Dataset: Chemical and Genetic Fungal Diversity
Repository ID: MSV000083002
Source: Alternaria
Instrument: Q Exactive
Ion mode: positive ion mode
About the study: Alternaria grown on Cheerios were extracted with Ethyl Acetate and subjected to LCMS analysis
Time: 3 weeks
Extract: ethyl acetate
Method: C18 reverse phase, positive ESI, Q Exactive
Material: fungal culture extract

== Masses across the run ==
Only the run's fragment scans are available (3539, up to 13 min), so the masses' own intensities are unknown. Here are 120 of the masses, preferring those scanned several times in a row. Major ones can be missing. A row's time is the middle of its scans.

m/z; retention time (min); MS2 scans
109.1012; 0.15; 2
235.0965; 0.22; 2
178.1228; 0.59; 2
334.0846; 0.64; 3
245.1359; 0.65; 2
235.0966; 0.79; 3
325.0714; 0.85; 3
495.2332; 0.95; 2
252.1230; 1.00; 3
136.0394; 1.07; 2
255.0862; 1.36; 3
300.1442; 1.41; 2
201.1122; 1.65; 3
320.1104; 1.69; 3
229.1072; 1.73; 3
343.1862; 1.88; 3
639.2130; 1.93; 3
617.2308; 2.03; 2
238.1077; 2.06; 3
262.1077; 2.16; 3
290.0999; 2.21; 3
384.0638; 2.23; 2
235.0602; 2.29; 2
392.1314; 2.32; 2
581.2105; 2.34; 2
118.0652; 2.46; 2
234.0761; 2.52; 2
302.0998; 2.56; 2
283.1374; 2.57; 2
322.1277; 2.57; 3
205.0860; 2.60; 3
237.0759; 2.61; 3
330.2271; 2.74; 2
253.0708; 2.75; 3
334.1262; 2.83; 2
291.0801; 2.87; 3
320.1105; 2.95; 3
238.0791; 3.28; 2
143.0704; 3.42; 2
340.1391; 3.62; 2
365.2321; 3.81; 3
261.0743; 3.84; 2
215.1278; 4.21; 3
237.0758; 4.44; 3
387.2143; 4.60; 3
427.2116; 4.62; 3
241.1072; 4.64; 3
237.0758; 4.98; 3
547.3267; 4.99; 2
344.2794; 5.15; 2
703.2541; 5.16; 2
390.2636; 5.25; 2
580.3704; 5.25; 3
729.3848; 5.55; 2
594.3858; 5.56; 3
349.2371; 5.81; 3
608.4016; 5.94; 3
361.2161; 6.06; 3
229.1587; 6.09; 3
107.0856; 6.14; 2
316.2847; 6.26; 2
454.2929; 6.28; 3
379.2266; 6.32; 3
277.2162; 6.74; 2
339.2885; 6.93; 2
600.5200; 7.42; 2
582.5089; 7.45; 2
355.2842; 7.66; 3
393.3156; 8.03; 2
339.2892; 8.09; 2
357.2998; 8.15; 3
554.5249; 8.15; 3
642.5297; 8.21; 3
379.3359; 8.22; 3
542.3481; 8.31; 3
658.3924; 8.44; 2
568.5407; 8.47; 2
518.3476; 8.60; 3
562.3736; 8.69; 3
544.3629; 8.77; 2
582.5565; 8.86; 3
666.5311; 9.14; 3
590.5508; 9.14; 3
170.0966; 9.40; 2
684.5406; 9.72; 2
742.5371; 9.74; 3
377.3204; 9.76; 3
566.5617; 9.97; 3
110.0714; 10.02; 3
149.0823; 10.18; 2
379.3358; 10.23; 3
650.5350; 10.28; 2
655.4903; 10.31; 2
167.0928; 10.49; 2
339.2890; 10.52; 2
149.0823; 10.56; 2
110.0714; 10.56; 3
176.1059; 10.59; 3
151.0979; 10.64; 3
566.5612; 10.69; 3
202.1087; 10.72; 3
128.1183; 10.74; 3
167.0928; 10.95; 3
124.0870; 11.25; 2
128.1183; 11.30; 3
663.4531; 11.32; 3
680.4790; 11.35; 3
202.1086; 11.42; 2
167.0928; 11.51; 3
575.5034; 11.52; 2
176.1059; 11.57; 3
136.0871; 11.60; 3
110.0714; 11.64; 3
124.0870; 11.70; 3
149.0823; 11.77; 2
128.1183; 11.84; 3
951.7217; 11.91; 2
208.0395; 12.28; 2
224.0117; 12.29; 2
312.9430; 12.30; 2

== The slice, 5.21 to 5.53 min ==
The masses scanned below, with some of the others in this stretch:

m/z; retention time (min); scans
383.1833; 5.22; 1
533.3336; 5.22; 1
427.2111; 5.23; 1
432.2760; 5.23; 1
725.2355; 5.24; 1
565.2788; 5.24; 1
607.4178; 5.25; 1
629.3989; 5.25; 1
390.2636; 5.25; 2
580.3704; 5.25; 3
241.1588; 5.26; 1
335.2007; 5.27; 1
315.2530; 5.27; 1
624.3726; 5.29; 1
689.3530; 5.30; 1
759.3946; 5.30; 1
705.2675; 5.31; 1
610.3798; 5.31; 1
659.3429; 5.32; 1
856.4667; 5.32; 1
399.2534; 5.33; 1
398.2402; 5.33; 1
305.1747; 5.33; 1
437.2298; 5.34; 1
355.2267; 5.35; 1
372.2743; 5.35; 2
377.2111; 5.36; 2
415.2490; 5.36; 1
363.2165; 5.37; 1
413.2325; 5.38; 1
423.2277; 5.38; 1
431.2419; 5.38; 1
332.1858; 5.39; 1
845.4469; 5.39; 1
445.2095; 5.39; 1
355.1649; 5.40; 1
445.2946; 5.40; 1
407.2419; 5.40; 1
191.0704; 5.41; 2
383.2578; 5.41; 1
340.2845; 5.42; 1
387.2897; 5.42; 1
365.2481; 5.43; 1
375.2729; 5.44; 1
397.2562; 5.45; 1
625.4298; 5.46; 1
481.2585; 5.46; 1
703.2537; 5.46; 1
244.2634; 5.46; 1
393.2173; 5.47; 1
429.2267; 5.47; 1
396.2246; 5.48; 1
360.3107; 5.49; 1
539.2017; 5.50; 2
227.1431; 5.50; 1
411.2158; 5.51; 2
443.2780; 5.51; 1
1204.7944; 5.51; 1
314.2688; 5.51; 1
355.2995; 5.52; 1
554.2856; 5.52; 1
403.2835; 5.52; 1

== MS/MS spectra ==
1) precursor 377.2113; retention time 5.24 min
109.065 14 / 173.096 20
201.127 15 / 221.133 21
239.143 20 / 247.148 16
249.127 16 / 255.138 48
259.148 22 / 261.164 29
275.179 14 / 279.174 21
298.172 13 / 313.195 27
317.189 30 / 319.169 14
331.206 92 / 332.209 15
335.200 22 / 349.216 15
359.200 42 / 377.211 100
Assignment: The ion is C25H29O3+. Confidence 0.99.
Peak formulas, by exact mass: 377.211: precursor; 359.200: C25H27O2+ (loss of H2O); 349.216: C24H29O2+ (loss of CO); 335.200: C23H27O2+ (loss of C2H2O); 331.206: C24H27O+ (loss of CH2O2); 319.169: C22H23O2+ (loss of C3H6O); 317.189: C23H25O+ (loss of C2H4O2); 313.195: C24H25+ (loss of CH2O2 + H2O); 298.172: C23H22+•; 279.174: C20H23O+ (loss of C5H6O2); 275.179: C21H23+; 261.164: C20H21+; 259.148: C20H19+; 255.138: C17H19O2+; 249.127: C18H17O+; 247.148: C19H19+; 239.143: C17H19O+; 221.133: C17H17+; 201.127: C14H17O+; 173.096: C12H13O+; 109.065: C7H9O+

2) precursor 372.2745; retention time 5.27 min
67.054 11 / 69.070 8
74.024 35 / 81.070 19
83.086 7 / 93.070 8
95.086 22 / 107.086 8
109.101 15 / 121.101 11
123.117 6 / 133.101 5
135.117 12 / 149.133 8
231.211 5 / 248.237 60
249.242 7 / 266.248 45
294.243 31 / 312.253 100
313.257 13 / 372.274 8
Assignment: The ion is C20H38NO5+. Confidence 0.99. Class: Carboxylic acids and derivatives.
Peak formulas, by exact mass: 372.274: precursor; 312.253: C18H34NO3+ (loss of C2H4O2); 294.243: C18H32NO2+ (loss of C2H6O3); 266.248: C17H32NO+; 248.237: C17H30N+; 231.211: C17H27+; 149.133: C11H17+; 135.117: C10H15+; 133.101: C10H13+; 123.117: C9H15+; 109.101: C8H13+; 107.086: C8H11+; 95.086: C7H11+; 93.070: C7H9+; 83.086: C6H11+; 81.070: C6H9+; 74.024: C2H4NO2+; 69.070: C5H9+; 67.054: C5H7+

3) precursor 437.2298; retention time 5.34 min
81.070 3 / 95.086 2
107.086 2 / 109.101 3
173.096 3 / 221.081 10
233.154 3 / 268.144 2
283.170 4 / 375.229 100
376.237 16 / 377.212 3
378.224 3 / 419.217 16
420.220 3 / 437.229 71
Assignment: Ion C25H34NaO5+, likely [M+Na]+ of C25H34O5; structure open. Confidence 0.93.
Peak formulas, by exact mass: 437.229: precursor; 376.237: C24H33NaO2+•; 375.229: C24H32NaO2+ (loss of CH2O3); 221.081: C12H13O4+

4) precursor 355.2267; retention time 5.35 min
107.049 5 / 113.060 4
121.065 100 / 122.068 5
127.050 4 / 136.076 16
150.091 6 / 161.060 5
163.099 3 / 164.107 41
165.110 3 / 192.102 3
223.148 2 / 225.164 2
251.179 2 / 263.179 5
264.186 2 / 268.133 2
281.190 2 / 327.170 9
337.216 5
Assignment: Tentative composition C23H31O3+. Confidence 0.83.
Peak formulas, by exact mass: 337.216: C23H29O2+ (loss of H2O); 263.179: C20H23+ (loss of C3H8O3); 161.060: C10H9O2+; 121.065: C8H9O+; 107.049: C7H7O+

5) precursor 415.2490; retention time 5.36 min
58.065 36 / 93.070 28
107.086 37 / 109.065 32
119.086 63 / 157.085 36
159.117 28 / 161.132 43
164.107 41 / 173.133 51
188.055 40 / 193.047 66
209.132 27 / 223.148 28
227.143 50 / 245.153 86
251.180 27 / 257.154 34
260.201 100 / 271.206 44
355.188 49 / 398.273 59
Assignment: Comes out with scan 3, and the two masses fit one molecule, C25H34O5, as [M+Na]+ there and [M+H]+ here. From this scan alone: Low-mass fragments fit 173.133 C13H17+, 164.107 C10H14NO+, 161.132 C12H17+, 159.117 C12H15+, 119.086 C9H11+, 109.065 C7H9O+, 107.086 C8H11+, 93.070 C7H9+, 58.065 C3H8N+.

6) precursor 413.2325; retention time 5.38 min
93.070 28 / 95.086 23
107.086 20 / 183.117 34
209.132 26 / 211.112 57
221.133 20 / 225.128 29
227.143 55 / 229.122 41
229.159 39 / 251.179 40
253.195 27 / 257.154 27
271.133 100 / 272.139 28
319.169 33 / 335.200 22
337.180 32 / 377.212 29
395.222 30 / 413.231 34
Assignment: The ion is C25H33O5+. Confidence 1.00.
Peak formulas, by exact mass: 413.231: precursor; 395.222: C25H31O4+ (loss of H2O); 377.212: C25H29O3+ (loss of 2 H2O); 337.180: C22H25O3+ (loss of C3H8O2); 335.200: C23H27O2+ (loss of C2H6O3); 319.169: C22H23O2+; 271.133: C17H19O3+; 257.154: C17H21O2+; 253.195: C19H25+; 251.179: C19H23+; 229.159: C16H21O+; 229.122: C15H17O2+; 227.143: C16H19O+; 225.128: C16H17O+; 221.133: C17H17+; 211.112: C15H15O+; 209.132: C16H17+; 183.117: C14H15+; 107.086: C8H11+; 95.086: C7H11+; 93.070: C7H9+
Ranked candidates for C25H32O5 [M+H]+: Hamigerone, CC(=O)CC1=C(C)C=C2CC(C)C(=O)C(C)C2C1C=C(C)C1OC1(C)C=CC(=O)O, p=0.15; something else, p=0.85

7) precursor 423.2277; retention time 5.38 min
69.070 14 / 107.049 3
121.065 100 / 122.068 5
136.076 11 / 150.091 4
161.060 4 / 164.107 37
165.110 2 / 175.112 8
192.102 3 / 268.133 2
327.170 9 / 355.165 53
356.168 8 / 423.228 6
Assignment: [M+H]+ of C25H30N2O4; probably Alternarizine B, COc1ccc(CC2C(=O)NC(Cc3ccc(OCC=C(C)C)cc3)C(=O)N2C)cc1 or a near isomer. Confidence 0.74.
Peak formulas, by exact mass: 423.228: precursor; 355.165: C20H23N2O4+ (loss of C5H8); 327.170: C19H23N2O3+ (loss of C6H8O); 175.112: C12H15O+; 164.107: C10H14NO+; 161.060: C10H9O2+; 150.091: C9H12NO+; 136.076: C8H10NO+; 121.065: C8H9O+; 69.070: C5H9+

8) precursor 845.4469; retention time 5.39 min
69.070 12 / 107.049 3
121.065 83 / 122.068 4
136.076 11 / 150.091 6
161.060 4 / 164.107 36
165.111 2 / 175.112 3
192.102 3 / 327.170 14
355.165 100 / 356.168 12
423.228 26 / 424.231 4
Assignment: Elutes with scan 7, and together they fit one molecule, C25H30N2O4, as [M+H]+ there and [2M+H]+ here. Without that clue: Low-mass fragments fit 164.107 C10H14NO+, 150.091 C9H12NO+, 136.076 C8H10NO+, 121.065 C8H9O+, 69.070 C5H9+.

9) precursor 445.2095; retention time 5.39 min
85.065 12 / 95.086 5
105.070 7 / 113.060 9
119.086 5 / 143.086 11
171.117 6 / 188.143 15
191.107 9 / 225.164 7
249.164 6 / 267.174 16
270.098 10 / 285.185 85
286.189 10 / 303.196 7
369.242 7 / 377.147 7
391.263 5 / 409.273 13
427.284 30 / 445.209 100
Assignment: Elutes with scan 7, and together they fit one molecule, C25H30N2O4, as [M+H]+ there and [M+Na]+ here. That would make the ion C25H30N2NaO4+.
Peak formulas, by exact mass: 445.209: precursor; 377.147: C20H22N2NaO4+ (loss of C5H8); 303.196: C19H27O3+; 285.185: C19H25O2+; 270.098: C13H15N2NaO3+•; 267.174: C19H23O+; 249.164: C19H21+; 225.164: C17H21+; 191.107: C12H15O2+; 188.143: C13H18N+; 171.117: C13H15+; 143.086: C11H11+; 119.086: C9H11+; 113.060: C6H9O2+; 105.070: C8H9+; 95.086: C7H11+; 85.065: C5H9O+

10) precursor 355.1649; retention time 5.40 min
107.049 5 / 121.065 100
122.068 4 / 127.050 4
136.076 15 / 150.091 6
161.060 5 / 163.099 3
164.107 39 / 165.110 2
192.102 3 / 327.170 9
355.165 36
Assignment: The ion is C20H23N2O4+. Confidence 1.00.
Peak formulas, by exact mass: 355.165: precursor; 327.170: C19H23N2O3+ (loss of CO); 164.107: C10H14NO+; 161.060: C10H9O2+; 150.091: C9H12NO+; 136.076: C8H10NO+; 127.050: C5H7N2O2+; 121.065: C8H9O+; 107.049: C7H7O+

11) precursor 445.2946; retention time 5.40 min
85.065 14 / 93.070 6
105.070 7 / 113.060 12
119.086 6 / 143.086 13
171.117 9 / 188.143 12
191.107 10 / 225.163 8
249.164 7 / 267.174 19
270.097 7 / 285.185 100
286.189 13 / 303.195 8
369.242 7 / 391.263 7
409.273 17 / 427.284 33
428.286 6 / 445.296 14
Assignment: The ion is C27H41O5+. Confidence 1.00.
Peak formulas, by exact mass: 445.296: precursor; 427.284: C27H39O4+ (loss of H2O); 409.273: C27H37O3+ (loss of 2 H2O); 391.263: C27H35O2+ (loss of 3 H2O); 369.242: C24H33O3+ (loss of C3H8O2); 303.195: C19H27O3+; 285.185: C19H25O2+; 267.174: C19H23O+; 225.163: C17H21+; 191.107: C12H15O2+; 171.117: C13H15+; 143.086: C11H11+; 119.086: C9H11+; 113.060: C6H9O2+; 105.070: C8H9+; 93.070: C7H9+; 85.065: C5H9O+

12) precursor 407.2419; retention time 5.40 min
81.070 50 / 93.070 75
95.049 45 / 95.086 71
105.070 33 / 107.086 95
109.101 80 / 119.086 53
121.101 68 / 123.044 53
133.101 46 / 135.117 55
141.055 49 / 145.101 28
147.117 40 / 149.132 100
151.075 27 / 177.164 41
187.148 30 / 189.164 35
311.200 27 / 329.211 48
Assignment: Tentative composition C23H35O6+. Confidence 0.63.
Peak formulas, by exact mass: 329.211: C21H29O3+ (loss of C2H6O3); 311.200: C21H27O2+; 189.164: C14H21+; 187.148: C14H19+; 177.164: C13H21+; 151.075: C9H11O2+; 149.132: C11H17+; 147.117: C11H15+; 145.101: C11H13+; 141.055: C7H9O3+; 135.117: C10H15+; 133.101: C10H13+; 123.044: C7H7O2+; 119.086: C9H11+; 109.101: C8H13+; 107.086: C8H11+; 105.070: C8H9+; 95.086: C7H11+; 95.049: C6H7O+; 93.070: C7H9+; 81.070: C6H9+

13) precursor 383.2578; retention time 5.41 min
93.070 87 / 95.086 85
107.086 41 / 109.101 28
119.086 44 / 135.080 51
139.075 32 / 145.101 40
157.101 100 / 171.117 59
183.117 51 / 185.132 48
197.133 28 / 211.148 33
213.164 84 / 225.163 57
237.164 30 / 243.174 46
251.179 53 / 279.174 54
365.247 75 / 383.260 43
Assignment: The ion is C25H35O3+. Confidence 1.00.
Peak formulas, by exact mass: 383.260: precursor; 365.247: C25H33O2+ (loss of H2O); 279.174: C20H23O+; 251.179: C19H23+; 243.174: C17H23O+; 237.164: C18H21+; 225.163: C17H21+; 213.164: C16H21+; 211.148: C16H19+; 197.133: C15H17+; 185.132: C14H17+; 183.117: C14H15+; 171.117: C13H15+; 157.101: C12H13+; 145.101: C11H13+; 139.075: C8H11O2+; 135.080: C9H11O+; 119.086: C9H11+; 109.101: C8H13+; 107.086: C8H11+; 95.086: C7H11+; 93.070: C7H9+

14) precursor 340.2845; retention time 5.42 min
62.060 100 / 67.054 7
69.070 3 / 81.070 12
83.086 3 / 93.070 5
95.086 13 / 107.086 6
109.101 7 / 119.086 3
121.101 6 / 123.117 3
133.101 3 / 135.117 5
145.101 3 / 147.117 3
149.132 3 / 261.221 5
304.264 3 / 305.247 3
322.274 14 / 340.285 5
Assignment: Ion C20H38NO3+, likely [M+H]+ of C20H37NO3; structure open. Confidence 0.90.
Peak formulas, by exact mass: 340.285: precursor; 322.274: C20H36NO2+ (loss of H2O); 261.221: C18H29O+; 135.117: C10H15+; 109.101: C8H13+; 107.086: C8H11+; 95.086: C7H11+; 93.070: C7H9+; 81.070: C6H9+; 67.054: C5H7+; 62.060: C2H8NO+

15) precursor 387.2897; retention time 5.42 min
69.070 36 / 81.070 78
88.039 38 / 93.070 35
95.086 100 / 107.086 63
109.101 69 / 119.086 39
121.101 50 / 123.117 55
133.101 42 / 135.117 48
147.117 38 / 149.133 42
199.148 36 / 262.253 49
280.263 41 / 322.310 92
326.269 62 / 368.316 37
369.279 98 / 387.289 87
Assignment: The ion is C25H39O3+. Confidence 1.00.
Peak formulas, by exact mass: 387.289: precursor; 369.279: C25H37O2+ (loss of H2O); 199.148: C15H19+; 149.133: C11H17+; 147.117: C11H15+; 135.117: C10H15+; 133.101: C10H13+; 123.117: C9H15+; 119.086: C9H11+; 109.101: C8H13+; 107.086: C8H11+; 95.086: C7H11+; 93.070: C7H9+; 81.070: C6H9+; 69.070: C5H9+

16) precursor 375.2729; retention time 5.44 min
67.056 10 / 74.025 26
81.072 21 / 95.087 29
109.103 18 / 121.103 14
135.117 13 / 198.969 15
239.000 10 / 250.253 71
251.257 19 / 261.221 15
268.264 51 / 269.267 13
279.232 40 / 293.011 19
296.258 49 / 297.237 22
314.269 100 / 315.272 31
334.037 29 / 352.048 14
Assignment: Tentative composition C20H39O6+. A better scan would help confirm this. Much of the strong signal is not assigned to this ion.

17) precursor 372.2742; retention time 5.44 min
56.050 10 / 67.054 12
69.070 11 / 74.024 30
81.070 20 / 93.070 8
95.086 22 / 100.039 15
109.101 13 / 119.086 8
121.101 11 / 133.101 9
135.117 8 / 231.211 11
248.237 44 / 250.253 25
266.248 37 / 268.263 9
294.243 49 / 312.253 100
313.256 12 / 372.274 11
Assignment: The ion is C20H38NO5+. Confidence 0.99. Class: Carboxylic acids and derivatives.
Peak formulas, by exact mass: 372.274: precursor; 312.253: C18H34NO3+ (loss of C2H4O2); 294.243: C18H32NO2+ (loss of C2H6O3); 268.263: C17H34NO+; 266.248: C17H32NO+; 250.253: C17H32N+; 248.237: C17H30N+; 231.211: C17H27+; 135.117: C10H15+; 133.101: C10H13+; 119.086: C9H11+; 109.101: C8H13+; 100.039: C4H6NO2+; 95.086: C7H11+; 93.070: C7H9+; 81.070: C6H9+; 74.024: C2H4NO2+; 69.070: C5H9+; 67.054: C5H7+; 56.050: C3H6N+

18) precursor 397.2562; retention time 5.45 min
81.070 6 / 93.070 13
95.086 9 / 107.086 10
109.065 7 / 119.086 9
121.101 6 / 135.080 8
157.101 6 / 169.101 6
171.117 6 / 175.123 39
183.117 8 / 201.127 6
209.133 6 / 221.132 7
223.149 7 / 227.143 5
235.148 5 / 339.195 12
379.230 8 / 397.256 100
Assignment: Ion C20H38NaO6+, likely [M+Na]+ of C20H38O6; structure open. This ion alone may not settle the call. Confidence 0.83.
Peak formulas, by exact mass: 397.256: precursor; 209.133: C16H17+; 201.127: C14H17O+; 183.117: C14H15+; 171.117: C13H15+; 169.101: C13H13+; 157.101: C12H13+; 135.080: C9H11O+; 119.086: C9H11+; 109.065: C7H9O+; 107.086: C8H11+; 95.086: C7H11+; 93.070: C7H9+; 81.070: C6H9+

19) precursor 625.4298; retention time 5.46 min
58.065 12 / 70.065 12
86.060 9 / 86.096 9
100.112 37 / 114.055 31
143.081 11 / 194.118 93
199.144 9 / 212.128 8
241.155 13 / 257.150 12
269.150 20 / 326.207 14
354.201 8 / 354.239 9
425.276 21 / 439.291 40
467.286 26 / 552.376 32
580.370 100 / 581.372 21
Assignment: Low-mass fragments fit 143.081 C6H11N2O2+, 114.055 C5H8NO2+, 100.112 C6H14N+, 86.096 C5H12N+, 86.060 C4H8NO+, 70.065 C4H8N+, 58.065 C3H8N+.

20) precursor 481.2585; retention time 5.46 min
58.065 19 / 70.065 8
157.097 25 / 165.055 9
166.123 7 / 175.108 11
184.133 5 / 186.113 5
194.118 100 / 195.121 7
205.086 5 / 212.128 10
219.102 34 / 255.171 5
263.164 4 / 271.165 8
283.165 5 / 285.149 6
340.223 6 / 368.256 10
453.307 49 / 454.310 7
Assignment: Low-mass fragments fit 166.123 C10H16NO+, 157.097 C7H13N2O2+, 70.065 C4H8N+, 58.065 C3H8N+.

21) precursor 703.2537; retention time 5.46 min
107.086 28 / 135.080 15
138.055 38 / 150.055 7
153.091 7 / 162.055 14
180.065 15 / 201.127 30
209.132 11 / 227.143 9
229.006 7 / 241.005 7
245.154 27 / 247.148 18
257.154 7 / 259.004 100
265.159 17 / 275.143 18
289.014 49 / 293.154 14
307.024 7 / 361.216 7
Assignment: Low-mass fragments fit 138.055 C7H8NO2+, 135.080 C9H11O+, 107.086 C8H11+.

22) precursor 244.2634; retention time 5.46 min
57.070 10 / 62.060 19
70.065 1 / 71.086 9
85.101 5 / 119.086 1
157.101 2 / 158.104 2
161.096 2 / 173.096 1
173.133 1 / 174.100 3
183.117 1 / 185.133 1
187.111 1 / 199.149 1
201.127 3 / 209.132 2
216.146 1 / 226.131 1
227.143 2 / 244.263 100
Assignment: Ion C15H34NO+, likely [M+H]+ of C15H33NO; structure open. A better scan would help confirm this. Confidence 0.77.
Peak formulas, by exact mass: 244.263: precursor; 85.101: C6H13+; 71.086: C5H11+; 62.060: C2H8NO+; 57.070: C4H9+
Ranked candidates for C15H33NO [M+H]+: 2-(tridecan-2-ylamino)ethanol, CCCCCCCCCCCC(C)NCCO, p=0.13; something else, p=0.87

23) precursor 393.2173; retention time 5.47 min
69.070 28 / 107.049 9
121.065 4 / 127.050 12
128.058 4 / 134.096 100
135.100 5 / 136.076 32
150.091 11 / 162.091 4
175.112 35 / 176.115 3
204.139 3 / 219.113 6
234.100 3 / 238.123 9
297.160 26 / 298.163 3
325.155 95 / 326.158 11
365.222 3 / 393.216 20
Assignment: [M+H]+ of C24H28N2O3; probably Alternarizine A, CC(C)=CCOc1ccc(CC2NC(=O)C(Cc3ccccc3)N(C)C2=O)cc1 or a near isomer. Confidence 0.72.
Peak formulas, by exact mass: 393.216: precursor; 325.155: C19H21N2O3+ (loss of C5H8); 297.160: C18H21N2O2+ (loss of C6H8O); 238.123: C16H16NO+; 219.113: C12H15N2O2+; 175.112: C12H15O+; 162.091: C10H12NO+; 150.091: C9H12NO+; 136.076: C8H10NO+; 134.096: C9H12N+; 127.050: C5H7N2O2+; 107.049: C7H7O+; 69.070: C5H9+

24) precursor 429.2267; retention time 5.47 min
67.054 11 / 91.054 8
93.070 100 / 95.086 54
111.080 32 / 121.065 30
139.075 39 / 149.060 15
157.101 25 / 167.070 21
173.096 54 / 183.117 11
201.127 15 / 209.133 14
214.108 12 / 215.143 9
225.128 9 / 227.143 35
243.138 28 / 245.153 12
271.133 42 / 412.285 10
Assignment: Ion C25H33O6+, likely [M+H]+ of C25H32O6; structure open. Confidence 0.82.
Peak formulas, by exact mass: 271.133: C17H19O3+; 245.153: C16H21O2+; 243.138: C16H19O2+; 227.143: C16H19O+; 225.128: C16H17O+; 215.143: C15H19O+; 209.133: C16H17+; 201.127: C14H17O+; 183.117: C14H15+; 173.096: C12H13O+; 167.070: C9H11O3+; 157.101: C12H13+; 149.060: C9H9O2+; 139.075: C8H11O2+; 121.065: C8H9O+; 111.080: C7H11O+; 95.086: C7H11+; 93.070: C7H9+; 91.054: C7H7+; 67.054: C5H7+

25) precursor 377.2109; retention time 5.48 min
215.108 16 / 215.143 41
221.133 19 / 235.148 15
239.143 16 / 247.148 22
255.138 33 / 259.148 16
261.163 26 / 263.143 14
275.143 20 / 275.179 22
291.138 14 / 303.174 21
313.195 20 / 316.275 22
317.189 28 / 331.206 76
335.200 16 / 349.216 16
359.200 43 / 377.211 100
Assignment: The ion is C25H29O3+. Confidence 0.99.
Peak formulas, by exact mass: 377.211: precursor; 359.200: C25H27O2+ (loss of H2O); 349.216: C24H29O2+ (loss of CO); 335.200: C23H27O2+ (loss of C2H2O); 331.206: C24H27O+ (loss of CH2O2); 317.189: C23H25O+ (loss of C2H4O2); 313.195: C24H25+ (loss of CH2O2 + H2O); 303.174: C22H23O+ (loss of C3H6O2); 291.138: C20H19O2+ (loss of C5H10O); 275.179: C21H23+; 275.143: C20H19O+; 263.143: C19H19O+; 261.163: C20H21+; 259.148: C20H19+; 255.138: C17H19O2+; 247.148: C19H19+; 239.143: C17H19O+; 235.148: C18H19+; 221.133: C17H17+; 215.143: C15H19O+

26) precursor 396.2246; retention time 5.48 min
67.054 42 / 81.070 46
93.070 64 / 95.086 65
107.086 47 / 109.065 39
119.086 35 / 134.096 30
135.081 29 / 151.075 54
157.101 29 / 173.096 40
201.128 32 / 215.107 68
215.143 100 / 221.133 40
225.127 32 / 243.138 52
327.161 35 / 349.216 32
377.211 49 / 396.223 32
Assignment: Low-mass fragments fit 157.101 C12H13+, 135.081 C9H11O+, 134.096 C9H12N+, 119.086 C9H11+, 109.065 C7H9O+, 107.086 C8H11+, 95.086 C7H11+, 93.070 C7H9+, 81.070 C6H9+, 67.054 C5H7+.

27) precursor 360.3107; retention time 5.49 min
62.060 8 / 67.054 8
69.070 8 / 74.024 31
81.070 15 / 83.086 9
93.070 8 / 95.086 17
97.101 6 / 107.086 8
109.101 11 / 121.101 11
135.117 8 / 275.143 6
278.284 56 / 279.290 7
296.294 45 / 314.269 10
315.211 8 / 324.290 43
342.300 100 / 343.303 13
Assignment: Ion C20H42NO4+, likely [M+H]+ of C20H41NO4; structure open. Confidence 0.96.
Peak formulas, by exact mass: 342.300: C20H40NO3+ (loss of H2O); 324.290: C20H38NO2+ (loss of 2 H2O); 314.269: C18H36NO3+ (loss of C2H6O); 296.294: C19H38NO+ (loss of CH2O2 + H2O); 278.284: C19H36N+; 135.117: C10H15+; 109.101: C8H13+; 107.086: C8H11+; 97.101: C7H13+; 95.086: C7H11+; 93.070: C7H9+; 83.086: C6H11+; 81.070: C6H9+; 74.024: C2H4NO2+; 69.070: C5H9+; 67.054: C5H7+; 62.060: C2H8NO+

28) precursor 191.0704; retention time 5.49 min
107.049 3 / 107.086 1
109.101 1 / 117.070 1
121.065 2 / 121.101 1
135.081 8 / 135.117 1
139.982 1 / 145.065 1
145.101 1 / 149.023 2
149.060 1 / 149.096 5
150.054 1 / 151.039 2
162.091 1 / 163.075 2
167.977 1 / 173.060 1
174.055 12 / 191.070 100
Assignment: Probably not a sample metabolite as such: calcium adduct ion, CaC5H15N2O3+. Confidence 0.74.

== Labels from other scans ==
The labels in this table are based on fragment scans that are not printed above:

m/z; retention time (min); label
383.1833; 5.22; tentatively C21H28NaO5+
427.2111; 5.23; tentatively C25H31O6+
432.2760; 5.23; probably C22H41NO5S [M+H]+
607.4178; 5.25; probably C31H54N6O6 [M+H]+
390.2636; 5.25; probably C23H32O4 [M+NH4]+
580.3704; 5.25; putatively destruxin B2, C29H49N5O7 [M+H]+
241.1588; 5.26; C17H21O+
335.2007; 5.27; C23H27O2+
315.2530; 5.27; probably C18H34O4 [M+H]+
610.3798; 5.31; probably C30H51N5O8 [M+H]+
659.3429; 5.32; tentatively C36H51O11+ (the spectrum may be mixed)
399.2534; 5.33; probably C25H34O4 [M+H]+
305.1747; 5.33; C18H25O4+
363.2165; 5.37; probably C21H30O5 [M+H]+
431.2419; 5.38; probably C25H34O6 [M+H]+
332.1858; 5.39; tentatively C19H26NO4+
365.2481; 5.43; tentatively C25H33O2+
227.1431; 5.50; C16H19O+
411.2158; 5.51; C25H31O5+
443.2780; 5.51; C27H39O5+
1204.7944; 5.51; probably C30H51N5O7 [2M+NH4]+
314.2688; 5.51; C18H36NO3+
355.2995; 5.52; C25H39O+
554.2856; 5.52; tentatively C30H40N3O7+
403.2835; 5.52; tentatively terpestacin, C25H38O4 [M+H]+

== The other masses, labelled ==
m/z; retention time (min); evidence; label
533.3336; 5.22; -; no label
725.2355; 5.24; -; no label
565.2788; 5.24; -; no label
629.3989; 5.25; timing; probably [M+Na]+ of the molecule that gives 607.4178 (C31H54N6O6)
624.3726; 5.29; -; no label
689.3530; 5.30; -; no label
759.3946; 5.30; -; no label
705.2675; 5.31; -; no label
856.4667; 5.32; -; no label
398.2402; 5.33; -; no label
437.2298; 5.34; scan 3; probably C25H34O5 [M+Na]+
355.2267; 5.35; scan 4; tentatively C23H31O3+
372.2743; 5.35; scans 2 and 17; C20H38NO5+
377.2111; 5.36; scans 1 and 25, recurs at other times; C25H29O3+ (perhaps background, or a peak's tail)
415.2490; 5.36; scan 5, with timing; probably [M+H]+ of the molecule that gives 437.2298 (C25H34O5)
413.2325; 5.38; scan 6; C25H33O5+
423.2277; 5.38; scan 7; likely Alternarizine B or an isomer, C25H30N2O4 [M+H]+
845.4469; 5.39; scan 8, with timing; probably [2M+H]+ of the molecule that gives 423.2277 (likely Alternarizine B or an isomer)
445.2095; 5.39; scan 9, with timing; probably [M+Na]+ of the molecule that gives 423.2277 (likely Alternarizine B or an isomer)
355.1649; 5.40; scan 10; C20H23N2O4+
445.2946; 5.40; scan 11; C27H41O5+
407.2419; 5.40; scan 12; tentatively C23H35O6+
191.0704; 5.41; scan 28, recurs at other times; probably a calcium adduct ion (perhaps background, or a peak's tail)
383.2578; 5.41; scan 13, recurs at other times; C25H35O3+ (perhaps background, or a peak's tail)
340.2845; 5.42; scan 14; probably C20H37NO3 [M+H]+
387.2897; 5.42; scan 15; C25H39O3+
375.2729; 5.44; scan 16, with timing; probably [M+H]+ of the molecule that gives 397.2562 (C20H38O6)
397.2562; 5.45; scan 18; probably C20H38O6 [M+Na]+
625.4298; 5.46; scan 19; no label
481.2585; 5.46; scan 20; no label
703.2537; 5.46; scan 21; no label
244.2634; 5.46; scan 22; probably C15H33NO [M+H]+
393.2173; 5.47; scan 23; likely Alternarizine A or an isomer, C24H28N2O3 [M+H]+
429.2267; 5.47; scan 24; probably C25H32O6 [M+H]+
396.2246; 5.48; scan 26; no label
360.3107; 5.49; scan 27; probably C20H41NO4 [M+H]+
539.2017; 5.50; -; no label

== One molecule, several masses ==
- At 5.25 min, 2 masses probably come from one molecule, C31H54N6O6: 607.4178 [M+H]+ and 629.3989 [M+Na]+.
- At 5.34 min, 2 masses probably come from one molecule, C25H34O5: 437.2298 [M+Na]+ and 415.2490 [M+H]+.
- At 5.38 min, 3 masses probably come from one molecule, likely Alternarizine B or an isomer (C25H30N2O4): 423.2277 [M+H]+, 445.2095 [M+Na]+ and 845.4469 [2M+H]+.
- At 5.45 min, 2 masses probably come from one molecule, C20H38O6: 397.2562 [M+Na]+ and 375.2729 [M+H]+.